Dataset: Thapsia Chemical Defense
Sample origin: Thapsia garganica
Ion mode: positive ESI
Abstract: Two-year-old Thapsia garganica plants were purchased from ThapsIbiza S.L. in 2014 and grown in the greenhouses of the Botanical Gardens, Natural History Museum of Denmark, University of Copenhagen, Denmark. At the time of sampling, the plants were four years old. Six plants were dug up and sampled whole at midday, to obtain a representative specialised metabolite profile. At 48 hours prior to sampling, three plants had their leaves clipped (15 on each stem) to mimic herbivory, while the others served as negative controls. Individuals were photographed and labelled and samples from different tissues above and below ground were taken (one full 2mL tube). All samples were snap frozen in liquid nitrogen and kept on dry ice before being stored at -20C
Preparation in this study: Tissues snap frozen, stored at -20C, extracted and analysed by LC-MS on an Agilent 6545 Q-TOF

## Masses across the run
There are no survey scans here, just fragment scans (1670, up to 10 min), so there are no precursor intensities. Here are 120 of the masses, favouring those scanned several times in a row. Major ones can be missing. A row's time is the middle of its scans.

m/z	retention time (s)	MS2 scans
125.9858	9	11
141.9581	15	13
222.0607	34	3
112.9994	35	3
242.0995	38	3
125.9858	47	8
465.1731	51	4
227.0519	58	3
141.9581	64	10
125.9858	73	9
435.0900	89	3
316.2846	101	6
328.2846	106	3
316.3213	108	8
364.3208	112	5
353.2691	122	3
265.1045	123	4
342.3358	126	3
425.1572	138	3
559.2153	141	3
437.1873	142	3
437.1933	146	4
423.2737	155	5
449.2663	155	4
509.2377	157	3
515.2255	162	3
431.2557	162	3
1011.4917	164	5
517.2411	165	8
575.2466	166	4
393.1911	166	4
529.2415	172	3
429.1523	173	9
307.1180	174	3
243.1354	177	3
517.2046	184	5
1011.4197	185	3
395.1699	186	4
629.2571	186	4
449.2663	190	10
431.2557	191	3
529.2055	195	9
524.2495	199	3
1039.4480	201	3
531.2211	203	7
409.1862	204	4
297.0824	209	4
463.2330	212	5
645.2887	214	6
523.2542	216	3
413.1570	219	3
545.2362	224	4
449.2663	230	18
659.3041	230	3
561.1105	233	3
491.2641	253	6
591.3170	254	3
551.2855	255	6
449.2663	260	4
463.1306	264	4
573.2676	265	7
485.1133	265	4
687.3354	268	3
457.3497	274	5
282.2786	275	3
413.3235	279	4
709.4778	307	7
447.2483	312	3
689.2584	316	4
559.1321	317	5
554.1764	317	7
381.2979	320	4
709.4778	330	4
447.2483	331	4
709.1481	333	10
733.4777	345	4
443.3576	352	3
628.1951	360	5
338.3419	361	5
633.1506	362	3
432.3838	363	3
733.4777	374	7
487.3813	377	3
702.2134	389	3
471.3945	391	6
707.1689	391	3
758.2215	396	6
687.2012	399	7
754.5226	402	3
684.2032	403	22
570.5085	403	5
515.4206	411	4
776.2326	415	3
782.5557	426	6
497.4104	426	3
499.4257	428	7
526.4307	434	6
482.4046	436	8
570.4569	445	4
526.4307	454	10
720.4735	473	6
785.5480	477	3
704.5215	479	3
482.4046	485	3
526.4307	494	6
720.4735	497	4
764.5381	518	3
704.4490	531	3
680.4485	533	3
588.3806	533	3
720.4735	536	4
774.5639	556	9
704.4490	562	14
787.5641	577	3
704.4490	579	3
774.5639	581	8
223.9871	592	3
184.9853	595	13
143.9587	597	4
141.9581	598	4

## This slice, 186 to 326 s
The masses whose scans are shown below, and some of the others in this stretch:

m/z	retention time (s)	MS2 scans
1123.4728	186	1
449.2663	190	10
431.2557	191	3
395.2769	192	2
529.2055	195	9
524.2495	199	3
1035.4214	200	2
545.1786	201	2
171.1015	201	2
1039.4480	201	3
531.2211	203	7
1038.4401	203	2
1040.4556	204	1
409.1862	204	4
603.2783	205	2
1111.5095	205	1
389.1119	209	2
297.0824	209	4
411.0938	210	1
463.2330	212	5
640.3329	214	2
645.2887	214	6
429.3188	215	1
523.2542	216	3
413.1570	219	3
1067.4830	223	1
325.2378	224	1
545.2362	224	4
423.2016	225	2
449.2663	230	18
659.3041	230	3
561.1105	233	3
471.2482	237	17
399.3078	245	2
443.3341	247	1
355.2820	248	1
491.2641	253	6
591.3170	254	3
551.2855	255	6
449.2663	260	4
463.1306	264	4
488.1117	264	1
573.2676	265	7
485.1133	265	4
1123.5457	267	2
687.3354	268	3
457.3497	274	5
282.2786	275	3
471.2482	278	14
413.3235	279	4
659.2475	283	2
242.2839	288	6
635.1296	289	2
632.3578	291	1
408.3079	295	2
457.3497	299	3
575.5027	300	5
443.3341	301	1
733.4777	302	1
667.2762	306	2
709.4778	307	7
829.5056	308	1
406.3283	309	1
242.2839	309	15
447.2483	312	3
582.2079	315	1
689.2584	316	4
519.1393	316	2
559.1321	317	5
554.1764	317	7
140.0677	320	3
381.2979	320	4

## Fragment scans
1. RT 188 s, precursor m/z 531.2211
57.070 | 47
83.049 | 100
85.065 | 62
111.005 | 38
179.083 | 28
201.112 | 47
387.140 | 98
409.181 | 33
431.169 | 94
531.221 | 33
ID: Tentatively CC=C(C)C(=O)OC(c1cc(OC)c2c(c1)OCO2)C(C)OC(=O)C(C)(O)C(C)OC(=O)CC(C)C or a related isomer (C26H36O10, [M+Na]+). A better scan would help confirm this. Confidence 0.51.
Possible structures for C26H36O10 [M+Na]+ (probability):
- CC=C(C)C(=O)OC(c1cc(OC)c2c(c1)OCO2)C(C)OC(=O)C(C)(O)C(C)OC(=O)CC(C)C: 15%
- CC=C(C)C(=O)OC(C)C(C)(O)C(=O)OC(C)C(OC(=O)C(C)CC)c1cc(OC)c2c(c1)OCO2 (in silico): 3%
- none of these: 82%
Assigned peaks:
- 57.070 C4H9+
- 83.049 C5H7O+
- 85.065 C5H9O+
- 111.005 C3H4NaO3+
- 201.112 C10H17O4+
- 409.181 C19H30NaO8+
- 531.221 C26H36NaO10+ (precursor)

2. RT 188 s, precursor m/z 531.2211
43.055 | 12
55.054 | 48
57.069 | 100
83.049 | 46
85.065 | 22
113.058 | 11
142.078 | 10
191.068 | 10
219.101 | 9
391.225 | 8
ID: Tentatively CC=C(C)C(=O)OC(c1cc(OC)c2c(c1)OCO2)C(C)OC(=O)C(C)(O)C(C)OC(=O)CC(C)C or a related isomer (C26H36O10, [M+Na]+). Confidence 0.51.
Possible structures for C26H36O10 [M+Na]+ (probability):
- CC=C(C)C(=O)OC(c1cc(OC)c2c(c1)OCO2)C(C)OC(=O)C(C)(O)C(C)OC(=O)CC(C)C: 21%
- CC=C(C)C(=O)OC(C)C(C)(O)C(=O)OC(C)C(OC(=O)C(C)CC)c1cc(OC)c2c(c1)OCO2 (in silico): 4%
- none of these: 75%
Assigned peaks:
- 43.055 C3H7+
- 55.054 C4H7+
- 57.069 C4H9+
- 83.049 C5H7O+
- 85.065 C5H9O+
- 113.058 C4H10NaO2+
- 191.068 C9H12NaO3+
- 219.101 C13H15O3+
- 391.225 C24H32NaO3+

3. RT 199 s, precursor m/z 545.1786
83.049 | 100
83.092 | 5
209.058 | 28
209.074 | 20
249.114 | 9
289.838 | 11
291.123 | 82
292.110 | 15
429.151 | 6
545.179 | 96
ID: Likely formula C26H34O10 ([M+K]+, ion C26H34KO10+). Confidence 0.91. Class: Benzodioxoles. Another ion of the same compound would help confirm this.
Assigned peaks:
- 83.049 C5H7O+
- 291.123 C16H19O5+
- 292.110 C19H16O3+•
- 545.179 C26H34KO10+ (precursor)

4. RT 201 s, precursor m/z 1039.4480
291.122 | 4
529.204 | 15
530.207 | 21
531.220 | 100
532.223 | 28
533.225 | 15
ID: This mass peaks at the same time as that of scan 1, and the two masses fit one molecule, C26H36O10, as [M+Na]+ there and [2M+Na]+ here. So this ion is probably C52H72NaO20+.

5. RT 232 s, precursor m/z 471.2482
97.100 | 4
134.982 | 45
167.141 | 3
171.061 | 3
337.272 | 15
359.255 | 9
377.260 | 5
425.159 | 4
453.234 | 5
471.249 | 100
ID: Tentatively CCCCCC=CCC=CCCCCCCCC(=O)OCC(O)COP(=O)(O)OC or a related isomer (C22H41O7P, [M+Na]+). Confidence 0.52.
Possible structures for C22H41O7P [M+Na]+ (probability):
- CCCCCC=CCC=CCCCCCCCC(=O)OCC(O)COP(=O)(O)OC: 44%
- CCCCCC=CCC=CCCCCCCCC(=O)OC(CO)COP(=O)(O)OC (in silico): 6%
- none of these: 50%
Assigned peaks:
- 97.100 C7H13+
- 134.982 CH5NaO4P+
- 167.141 C9H20NaO+
- 359.255 C21H36NaO3+
- 453.234 C22H39NaO6P+
- 471.249 C22H41NaO7P+ (precursor)

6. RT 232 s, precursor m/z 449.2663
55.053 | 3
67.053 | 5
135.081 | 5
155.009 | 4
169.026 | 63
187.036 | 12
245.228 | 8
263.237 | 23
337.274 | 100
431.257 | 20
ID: Tentatively CCCCCC=CCC=CCCCCCCCC(=O)OCC(O)COP(=O)(O)OC or a related isomer (C22H41O7P, [M+H]+). Confidence 0.53. Class: Glycerophospholipids.
Possible structures for C22H41O7P [M+H]+ (probability):
- CCCCCC=CCC=CCCCCCCCC(=O)OCC(O)COP(=O)(O)OC: 43%
- CCCCCC=CCC=CCCCCCCCC(=O)OC(CO)COP(=O)(O)OC (in silico): 5%
- none of these: 52%
Assigned peaks:
- 67.053 C5H7+
- 155.009 C3H8O5P+
- 169.026 C4H10O5P+
- 187.036 C4H12O6P+
- 263.237 C18H31O+
- 337.274 C21H37O3+
- 431.257 C22H40O6P+

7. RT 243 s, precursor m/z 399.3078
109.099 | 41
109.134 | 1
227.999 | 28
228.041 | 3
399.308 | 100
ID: Tentatively 2-[2-[2-(2-tridecan-7-yloxyethoxy)ethoxy]ethoxy]ethanol, CCCCCCC(CCCCCC)OCCOCCOCCOCCO or a related isomer (C21H44O5, [M+Na]+). Confidence 0.52. Class: Organooxygen compounds. Another ion of the same compound would help confirm this.

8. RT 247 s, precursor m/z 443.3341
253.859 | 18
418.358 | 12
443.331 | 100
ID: Best ion formula, uncertain: C23H48NaO6+. Another ion of the same compound would help confirm this.

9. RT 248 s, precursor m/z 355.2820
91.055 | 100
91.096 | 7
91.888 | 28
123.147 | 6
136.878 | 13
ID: Tentatively the lipid MG 18:2 (C21H38O4, [M+H]+). A better scan would help confirm this. Confidence 0.64.
Assigned peaks:
- 91.055 C7H7+

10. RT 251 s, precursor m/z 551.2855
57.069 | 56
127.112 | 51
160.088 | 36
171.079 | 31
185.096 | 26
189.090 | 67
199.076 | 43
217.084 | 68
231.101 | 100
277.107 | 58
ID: Likely formula C29H42O10 ([M+H]+, ion C29H43O10+). Confidence 0.80.
Possible structures for C29H44O11 [M+H-H2O]+ (probability):
- CCCCCCCC(=O)OC1C(O)C(C)=C2C1C(C)(OC(C)=O)CC(OC(=O)CCC)C1(O)C2OC(=O)C1(C)O: 11%
- none of these: 89%
Assigned peaks:
- 57.069 C4H9+
- 127.112 C8H15O+
- 160.088 C11H12O+•
- 171.079 C12H11O+
- 185.096 C13H13O+
- 189.090 C12H13O2+
- 199.076 C13H11O2+
- 217.084 C13H13O3+
- 231.101 C14H15O3+
- 277.107 C15H17O5+

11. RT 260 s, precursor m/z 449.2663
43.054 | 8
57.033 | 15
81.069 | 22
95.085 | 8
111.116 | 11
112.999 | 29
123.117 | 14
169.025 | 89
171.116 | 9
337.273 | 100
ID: Tentatively CCCCCC=CCC=CCCCCCCCC(=O)OCC(O)COP(=O)(O)OC or a related isomer (C22H41O7P, [M+H]+). Confidence 0.50. Class: Glycerophospholipids.
Possible structures for C22H41O7P [M+H]+ (probability):
- CCCCCC=CCC=CCCCCCCCC(=O)OCC(O)COP(=O)(O)OC: 39%
- CCCCCC=CCC=CCCCCCCCC(=O)OC(CO)COP(=O)(O)OC (in silico): 6%
- none of these: 55%
Assigned peaks:
- 43.054 C3H7+
- 57.033 C3H5O+
- 81.069 C6H9+
- 95.085 C7H11+
- 111.116 C8H15+
- 112.999 CH6O4P+
- 123.117 C9H15+
- 169.025 C4H10O5P+
- 171.116 C13H15+
- 337.273 C21H37O3+

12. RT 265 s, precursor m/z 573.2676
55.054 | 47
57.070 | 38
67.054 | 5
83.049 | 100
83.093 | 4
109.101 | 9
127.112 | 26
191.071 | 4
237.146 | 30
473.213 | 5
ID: Likely Neohelmanthicin B, CC=C(C)C(=O)OC(c1cc(OC)c2c(c1)OCO2)C(C)OC(=O)C(C)(O)C(C)OC(=O)CCCCCCC (C29H42O10, [M+Na]+). Confidence 0.77.
Possible structures for C29H42O10 [M+Na]+ (probability):
- Neohelmanthicin B, CC=C(C)C(=O)OC(c1cc(OC)c2c(c1)OCO2)C(C)OC(=O)C(C)(O)C(C)OC(=O)CCCCCCC: 77%
- none of these: 23%
Assigned peaks:
- 55.054 C4H7+
- 57.070 C4H9+
- 67.054 C5H7+
- 83.049 C5H7O+ (piece *C(=O)C(C)=CC)
- 109.101 C8H13+
- 127.112 C8H15O+ (piece *C(=O)CCCCCCC)
- 191.071 C11H11O3+
- 237.146 C12H22NaO3+

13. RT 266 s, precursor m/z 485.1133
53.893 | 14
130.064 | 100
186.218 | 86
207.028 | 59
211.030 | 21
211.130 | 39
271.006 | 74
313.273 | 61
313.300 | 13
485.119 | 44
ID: Best ion formula, uncertain: C23H21F3N2NaO3S+. Another ion of the same compound would help confirm this. Confidence 0.59.

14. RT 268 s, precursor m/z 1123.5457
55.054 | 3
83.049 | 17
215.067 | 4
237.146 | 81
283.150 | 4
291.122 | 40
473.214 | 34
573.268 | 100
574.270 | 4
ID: Comes out with scan 12, and the two masses fit one molecule, C29H42O10, as [M+Na]+ there and [2M+Na]+ here. The ion is then C58H84NaO20+.
Assigned peaks:
- 83.049 C5H7O+
- 291.122 C16H19O5+

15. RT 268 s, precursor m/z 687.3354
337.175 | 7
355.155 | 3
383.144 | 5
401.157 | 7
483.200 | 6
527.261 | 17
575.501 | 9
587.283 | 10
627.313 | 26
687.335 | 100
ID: Tentatively CC=C(C)C(=O)OC1C(C)=C2C(C1OC(=O)CCCCCCC)C(C)(OC(C)=O)CC(OC(=O)C(C)CC)C1(O)C2OC(=O)C1(C)O or a related isomer (C35H52O12, [M+Na]+). Confidence 0.50.
Possible structures for C35H52O12 [M+Na]+ (probability):
- CC=C(C)C(=O)OC1C(C)=C2C(C1OC(=O)CCCCCCC)C(C)(OC(C)=O)CC(OC(=O)C(C)CC)C1(O)C2OC(=O)C1(C)O: 22%
- CC=C(C)C(=O)OC1C(C)=C2C(C1OC(=O)CCCC(C)CC)C(C)(OC(C)=O)CC(OC(=O)C(C)CC)C1(O)C2OC(=O)C1(C)O: 7%
- CC=C(C)C(=O)OC1C(C)=C2C(C1OC(=O)CCCCC(C)C)C(C)(OC(C)=O)CC(OC(=O)C(C)CC)C1(O)C2OC(=O)C1(C)O: 3%
- none of these: 68%
Assigned peaks:
- 337.175 C20H26NaO3+
- 355.155 C21H23O5+
- 383.144 C20H24NaO6+
- 483.200 C25H32NaO8+
- 687.335 C35H52NaO12+ (precursor)

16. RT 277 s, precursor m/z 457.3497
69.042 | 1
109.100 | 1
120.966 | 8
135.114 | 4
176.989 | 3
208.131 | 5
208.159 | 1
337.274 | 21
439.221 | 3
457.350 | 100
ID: Likely formula C24H50O6 ([M+Na]+, ion C24H50NaO6+). Another ion of the same compound would help confirm this. Confidence 0.77.
Assigned peaks:
- 109.100 C8H13+
- 337.274 C21H37O3+
- 457.350 C24H50NaO6+ (precursor)

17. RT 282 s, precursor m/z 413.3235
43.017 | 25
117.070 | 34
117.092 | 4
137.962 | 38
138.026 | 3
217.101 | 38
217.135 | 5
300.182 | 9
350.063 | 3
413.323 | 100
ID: Best ion formula, uncertain: C22H46NaO5+. A better scan would help confirm this.

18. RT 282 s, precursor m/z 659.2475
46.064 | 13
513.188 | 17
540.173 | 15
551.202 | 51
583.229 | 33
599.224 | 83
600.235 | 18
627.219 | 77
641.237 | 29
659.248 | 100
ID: Best ion formula, uncertain: C36H36N4NaO7+. Confidence 0.64.
Possible structures for C36H36N4O7 [M+Na]+ (probability):
- C=CC1=C(C)C2=NC1=CC1=NC(=C(CC)C1=CO)C=C1N=C3C(=C1C)C(=O)C(O)(C(=O)OC)C3=C1NC(=C2)C(C)C1CCC(=O)OC: 28%
- C=Cc1c(C)c2cc3nc(c4c5[nH]c(cc6nc(cc1[nH]2)C(C)=C6CC)c(C)c5C(=O)OC4(O)C(=O)OC)C(CCC(=O)OC)=C3C (in silico): 4%
- none of these: 68%
Assigned peaks:
- 46.064 C2H8N+
- 513.188 C30H26N4NaO3+
- 599.224 C34H32N4NaO5+
- 627.219 C35H32N4NaO6+
- 641.237 C36H34N4NaO6+
- 659.248 C36H36N4NaO7+ (precursor)

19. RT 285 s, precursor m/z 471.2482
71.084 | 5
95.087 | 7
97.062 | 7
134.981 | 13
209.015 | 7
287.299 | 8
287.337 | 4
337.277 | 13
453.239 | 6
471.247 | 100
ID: The ion is C22H41NaO7P+. A better scan would help confirm this.

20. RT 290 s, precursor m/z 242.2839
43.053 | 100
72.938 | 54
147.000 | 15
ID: The ion is C16H36N+. A better scan would help confirm this.

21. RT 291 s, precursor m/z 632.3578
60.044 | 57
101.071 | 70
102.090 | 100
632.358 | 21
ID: Fragments with one fitting formula: 101.071 C4H9N2O+, 60.044 C2H6NO+.

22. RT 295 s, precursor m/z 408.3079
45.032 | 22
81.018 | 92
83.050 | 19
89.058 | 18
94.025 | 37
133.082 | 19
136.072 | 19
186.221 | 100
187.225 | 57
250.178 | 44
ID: Fragments with one fitting formula: 89.058 C4H9O2+, 83.050 C5H7O+.

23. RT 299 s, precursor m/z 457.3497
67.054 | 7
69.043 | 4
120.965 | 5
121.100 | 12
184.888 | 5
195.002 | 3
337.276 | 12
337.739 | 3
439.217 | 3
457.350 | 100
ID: Best ion formula, uncertain: C26H49O6+. A better scan would help confirm this.

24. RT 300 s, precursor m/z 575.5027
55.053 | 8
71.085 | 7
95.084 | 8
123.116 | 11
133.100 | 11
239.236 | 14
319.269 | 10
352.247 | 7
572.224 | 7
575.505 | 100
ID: Best ion formula, uncertain: C37H67O4+. Confidence 0.64.
Assigned peaks:
- 71.085 C5H11+
- 95.084 C7H11+
- 123.116 C9H15+
- 133.100 C10H13+
- 239.236 C16H31O+
- 575.505 C37H67O4+ (precursor)

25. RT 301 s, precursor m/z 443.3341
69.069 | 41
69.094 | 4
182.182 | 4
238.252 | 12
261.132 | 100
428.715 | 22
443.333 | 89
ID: Best ion formula, uncertain: C23H48NaO6+. Confidence 0.52.
Possible structures for C23H48O6 [M+Na]+ (probability):
- 2-[2-[2-[2-(2-tridecoxyethoxy)ethoxy]ethoxy]ethoxy]ethanol, CCCCCCCCCCCCCOCCOCCOCCOCCOCCO: 16%
- none of these: 84%
Assigned peaks:
- 69.069 C5H9+
- 261.132 C10H22NaO6+
- 443.333 C23H48NaO6+ (precursor)

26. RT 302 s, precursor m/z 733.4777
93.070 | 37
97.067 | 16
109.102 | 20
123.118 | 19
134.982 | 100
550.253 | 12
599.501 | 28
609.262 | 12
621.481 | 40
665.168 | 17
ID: Tentatively CCCCCC=CCC=CCCCCCCCC(=O)OCC(COP(=O)(O)OC)OC(=O)CCCCCCCC=CCC=CCCCCC or a related isomer (C40H71O8P, [M+Na]+). Confidence 0.67.
Assigned peaks:
- 93.070 C7H9+
- 123.118 C9H15+
- 134.982 CH5NaO4P+

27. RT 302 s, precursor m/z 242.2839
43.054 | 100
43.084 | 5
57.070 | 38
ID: The ion is C16H36N+. Confidence 1.00. Class: Organonitrogen compounds.
Assigned peaks:
- 43.054 C3H7+
- 57.070 C4H9+

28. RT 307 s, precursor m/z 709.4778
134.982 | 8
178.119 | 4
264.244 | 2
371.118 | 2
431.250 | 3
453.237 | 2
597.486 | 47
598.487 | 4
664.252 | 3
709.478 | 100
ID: Best ion formula, uncertain: C38H71NaO8P+.

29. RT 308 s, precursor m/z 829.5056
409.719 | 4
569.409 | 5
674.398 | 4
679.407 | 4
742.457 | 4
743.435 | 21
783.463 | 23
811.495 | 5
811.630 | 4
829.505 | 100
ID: Precursor loses H2O to 811.495, C2H6O to 783.463.

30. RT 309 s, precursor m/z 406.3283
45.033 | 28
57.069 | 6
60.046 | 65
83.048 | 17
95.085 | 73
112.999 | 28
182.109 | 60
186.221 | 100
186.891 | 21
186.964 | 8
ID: Fragments with one fitting formula: 95.085 C7H11+, 57.069 C4H9+, 45.033 C2H5O+.

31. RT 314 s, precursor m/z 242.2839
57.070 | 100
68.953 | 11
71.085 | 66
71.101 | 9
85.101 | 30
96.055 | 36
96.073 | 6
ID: The ion is C16H36N+. Confidence 1.00.
Assigned peaks:
- 57.070 C4H9+
- 71.085 C5H11+
- 85.101 C6H13+

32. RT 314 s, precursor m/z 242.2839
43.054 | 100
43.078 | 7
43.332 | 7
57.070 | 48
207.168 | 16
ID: The ion is C16H36N+. Confidence 1.00. Class: Organonitrogen compounds.
Assigned peaks:
- 43.054 C3H7+
- 57.070 C4H9+

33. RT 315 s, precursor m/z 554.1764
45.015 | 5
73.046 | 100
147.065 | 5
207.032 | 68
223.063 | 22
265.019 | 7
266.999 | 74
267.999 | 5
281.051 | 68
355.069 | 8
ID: Reads as siloxane background ion. Confidence 0.95.

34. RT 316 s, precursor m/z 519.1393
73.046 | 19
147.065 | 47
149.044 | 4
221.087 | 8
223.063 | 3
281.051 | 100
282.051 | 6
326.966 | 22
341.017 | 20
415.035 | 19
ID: Reads as siloxane background ion. Confidence 0.95.

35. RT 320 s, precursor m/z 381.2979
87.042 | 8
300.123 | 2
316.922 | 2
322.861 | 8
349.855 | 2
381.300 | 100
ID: The ion is C21H42NaO4+. Another ion of the same compound would help confirm this.

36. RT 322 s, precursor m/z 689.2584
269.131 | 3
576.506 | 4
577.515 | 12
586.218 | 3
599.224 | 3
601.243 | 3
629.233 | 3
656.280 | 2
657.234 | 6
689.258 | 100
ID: Likely formula C37H38N4O8 ([M+Na]+, ion C37H38N4NaO8+). Another ion of the same compound would help confirm this. Confidence 0.74.
Assigned peaks:
- 629.233 C35H34N4NaO6+
- 657.234 C36H34N4NaO7+
- 689.258 C37H38N4NaO8+ (precursor)

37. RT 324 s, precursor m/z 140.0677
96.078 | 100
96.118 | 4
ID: Best ion formula, uncertain: C5H11NNaO2+. Confidence 0.73.
Assigned peaks:
- 96.078 C4H11NNa+

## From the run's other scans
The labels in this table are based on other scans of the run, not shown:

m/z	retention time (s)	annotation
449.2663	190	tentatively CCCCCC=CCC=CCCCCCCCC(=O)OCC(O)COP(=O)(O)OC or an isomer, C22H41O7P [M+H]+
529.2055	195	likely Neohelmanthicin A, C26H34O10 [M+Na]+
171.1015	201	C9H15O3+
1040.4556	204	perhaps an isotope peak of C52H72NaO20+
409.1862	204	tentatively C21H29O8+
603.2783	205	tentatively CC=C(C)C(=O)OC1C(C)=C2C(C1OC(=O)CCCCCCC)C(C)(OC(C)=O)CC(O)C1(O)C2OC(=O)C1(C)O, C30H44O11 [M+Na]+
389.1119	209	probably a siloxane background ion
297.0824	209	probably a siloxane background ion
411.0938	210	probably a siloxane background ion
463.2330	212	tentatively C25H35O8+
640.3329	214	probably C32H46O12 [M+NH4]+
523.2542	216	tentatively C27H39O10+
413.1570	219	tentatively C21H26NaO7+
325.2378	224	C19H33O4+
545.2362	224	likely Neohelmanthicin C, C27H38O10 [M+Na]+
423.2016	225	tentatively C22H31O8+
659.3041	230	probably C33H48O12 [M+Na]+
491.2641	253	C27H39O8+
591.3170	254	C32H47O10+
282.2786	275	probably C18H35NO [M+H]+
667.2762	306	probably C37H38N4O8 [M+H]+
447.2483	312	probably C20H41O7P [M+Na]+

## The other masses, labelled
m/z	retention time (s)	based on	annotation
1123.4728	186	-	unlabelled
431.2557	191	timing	probably [M+H-H2O]+ of the molecule that gives 449.2663 (tentatively CCCCCC=CCC=CCCCCCCCC(=O)OCC(O)COP(=O)(O)OC or an isomer)
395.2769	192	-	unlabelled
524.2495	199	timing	probably [M+NH4]+ of the molecule that gives 529.2055 (likely Neohelmanthicin A)
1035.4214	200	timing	probably [2M+Na]+ of the molecule that gives 529.2055 (likely Neohelmanthicin A)
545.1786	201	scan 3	probably C26H34O10 [M+K]+
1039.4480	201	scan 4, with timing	probably [2M+Na]+ of the molecule that gives 531.2211 (C26H36O10)
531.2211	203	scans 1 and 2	tentatively CC=C(C)C(=O)OC(c1cc(OC)c2c(c1)OCO2)C(C)OC(=O)C(C)(O)C(C)OC(=O)CC(C)C or an isomer, C26H36O10 [M+Na]+
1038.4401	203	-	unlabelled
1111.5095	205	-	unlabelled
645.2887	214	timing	probably [M+Na]+ of the molecule that gives 640.3329 (C32H46O12)
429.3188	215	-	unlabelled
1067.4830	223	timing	probably [2M+Na]+ of the molecule that gives 545.2362 (likely Neohelmanthicin C)
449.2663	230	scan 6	tentatively CCCCCC=CCC=CCCCCCCCC(=O)OCC(O)COP(=O)(O)OC or an isomer, C22H41O7P [M+H]+
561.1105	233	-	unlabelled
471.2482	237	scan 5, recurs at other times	tentatively CCCCCC=CCC=CCCCCCCCC(=O)OCC(O)COP(=O)(O)OC or an isomer, C22H41O7P [M+Na]+ (perhaps background, or a peak's tail)
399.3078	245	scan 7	tentatively 2-[2-[2-(2-tridecan-7-yloxyethoxy)ethoxy]ethoxy]ethanol or an isomer, C21H44O5 [M+Na]+, usually a lab contaminant
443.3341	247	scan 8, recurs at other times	tentatively C23H48NaO6+ (perhaps background, or a peak's tail)
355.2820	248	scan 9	tentatively MG 18:2, C21H38O4 [M+H]+
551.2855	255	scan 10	probably C29H42O10 [M+H]+
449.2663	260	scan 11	tentatively CCCCCC=CCC=CCCCCCCCC(=O)OCC(O)COP(=O)(O)OC or an isomer, C22H41O7P [M+H]+
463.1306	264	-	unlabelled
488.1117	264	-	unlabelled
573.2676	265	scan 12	likely Neohelmanthicin B, C29H42O10 [M+Na]+
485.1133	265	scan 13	tentatively C23H21F3N2NaO3S+
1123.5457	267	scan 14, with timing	probably [2M+Na]+ of the molecule that gives 573.2676 (likely Neohelmanthicin B)
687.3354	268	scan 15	tentatively CC=C(C)C(=O)OC1C(C)=C2C(C1OC(=O)CCCCCCC)C(C)(OC(C)=O)CC(OC(=O)C(C)CC)C1(O)C2OC(=O)C1(C)O or an isomer, C35H52O12 [M+Na]+
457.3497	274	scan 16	probably C24H50O6 [M+Na]+
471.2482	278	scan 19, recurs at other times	probably C22H41NaO7P+ (perhaps background, or a peak's tail)
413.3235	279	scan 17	tentatively C22H46NaO5+
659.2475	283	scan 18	tentatively C36H36N4NaO7+
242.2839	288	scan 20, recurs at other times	probably C16H36N+ (perhaps background, or a peak's tail)
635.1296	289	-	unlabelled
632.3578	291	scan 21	unlabelled
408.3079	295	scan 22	unlabelled
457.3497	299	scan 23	tentatively C26H49O6+
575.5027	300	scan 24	tentatively C37H67O4+
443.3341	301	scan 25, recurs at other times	tentatively C23H48NaO6+ (perhaps background, or a peak's tail)
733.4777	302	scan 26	tentatively CCCCCC=CCC=CCCCCCCCC(=O)OCC(COP(=O)(O)OC)OC(=O)CCCCCCCC=CCC=CCCCCC or an isomer, C40H71O8P [M+Na]+
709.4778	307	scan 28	tentatively C38H71NaO8P+
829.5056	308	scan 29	unlabelled
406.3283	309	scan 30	unlabelled
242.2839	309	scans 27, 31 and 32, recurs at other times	C16H36N+ (perhaps background, or a peak's tail)
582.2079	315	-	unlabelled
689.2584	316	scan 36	probably C37H38N4O8 [M+Na]+
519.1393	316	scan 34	probably a siloxane background ion
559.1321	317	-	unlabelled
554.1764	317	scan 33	probably a siloxane background ion
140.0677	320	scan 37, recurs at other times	tentatively C5H11NNaO2+ (perhaps background, or a peak's tail)
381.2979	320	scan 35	probably C21H42NaO4+

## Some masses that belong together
- At 190 s, 2 masses probably come from one molecule, tentatively CCCCCC=CCC=CCCCCCCCC(=O)OCC(O)COP(=O)(O)OC or an isomer (C22H41O7P): 449.2663 [M+H]+ and 431.2557 [M+H-H2O]+.
- At 195 s, 3 masses probably come from one molecule, likely Neohelmanthicin A (C26H34O10): 529.2055 [M+Na]+, 524.2495 [M+NH4]+ and 1035.4214 [2M+Na]+.
- At 203 s, 2 masses probably come from one molecule, tentatively CC=C(C)C(=O)OC(c1cc(OC)c2c(c1)OCO2)C(C)OC(=O)C(C)(O)C(C)OC(=O)CC(C)C or an isomer (C26H36O10): 531.2211 [M+Na]+ and 1039.4480 [2M+Na]+.
- At 214 s, 2 masses probably come from one molecule, C32H46O12: 640.3329 [M+NH4]+ and 645.2887 [M+Na]+.
- At 224 s, 2 masses probably come from one molecule, likely Neohelmanthicin C (C27H38O10): 545.2362 [M+Na]+ and 1067.4830 [2M+Na]+.
- At 265 s, 2 masses probably come from one molecule, likely Neohelmanthicin B (C29H42O10): 573.2676 [M+Na]+ and 1123.5457 [2M+Na]+.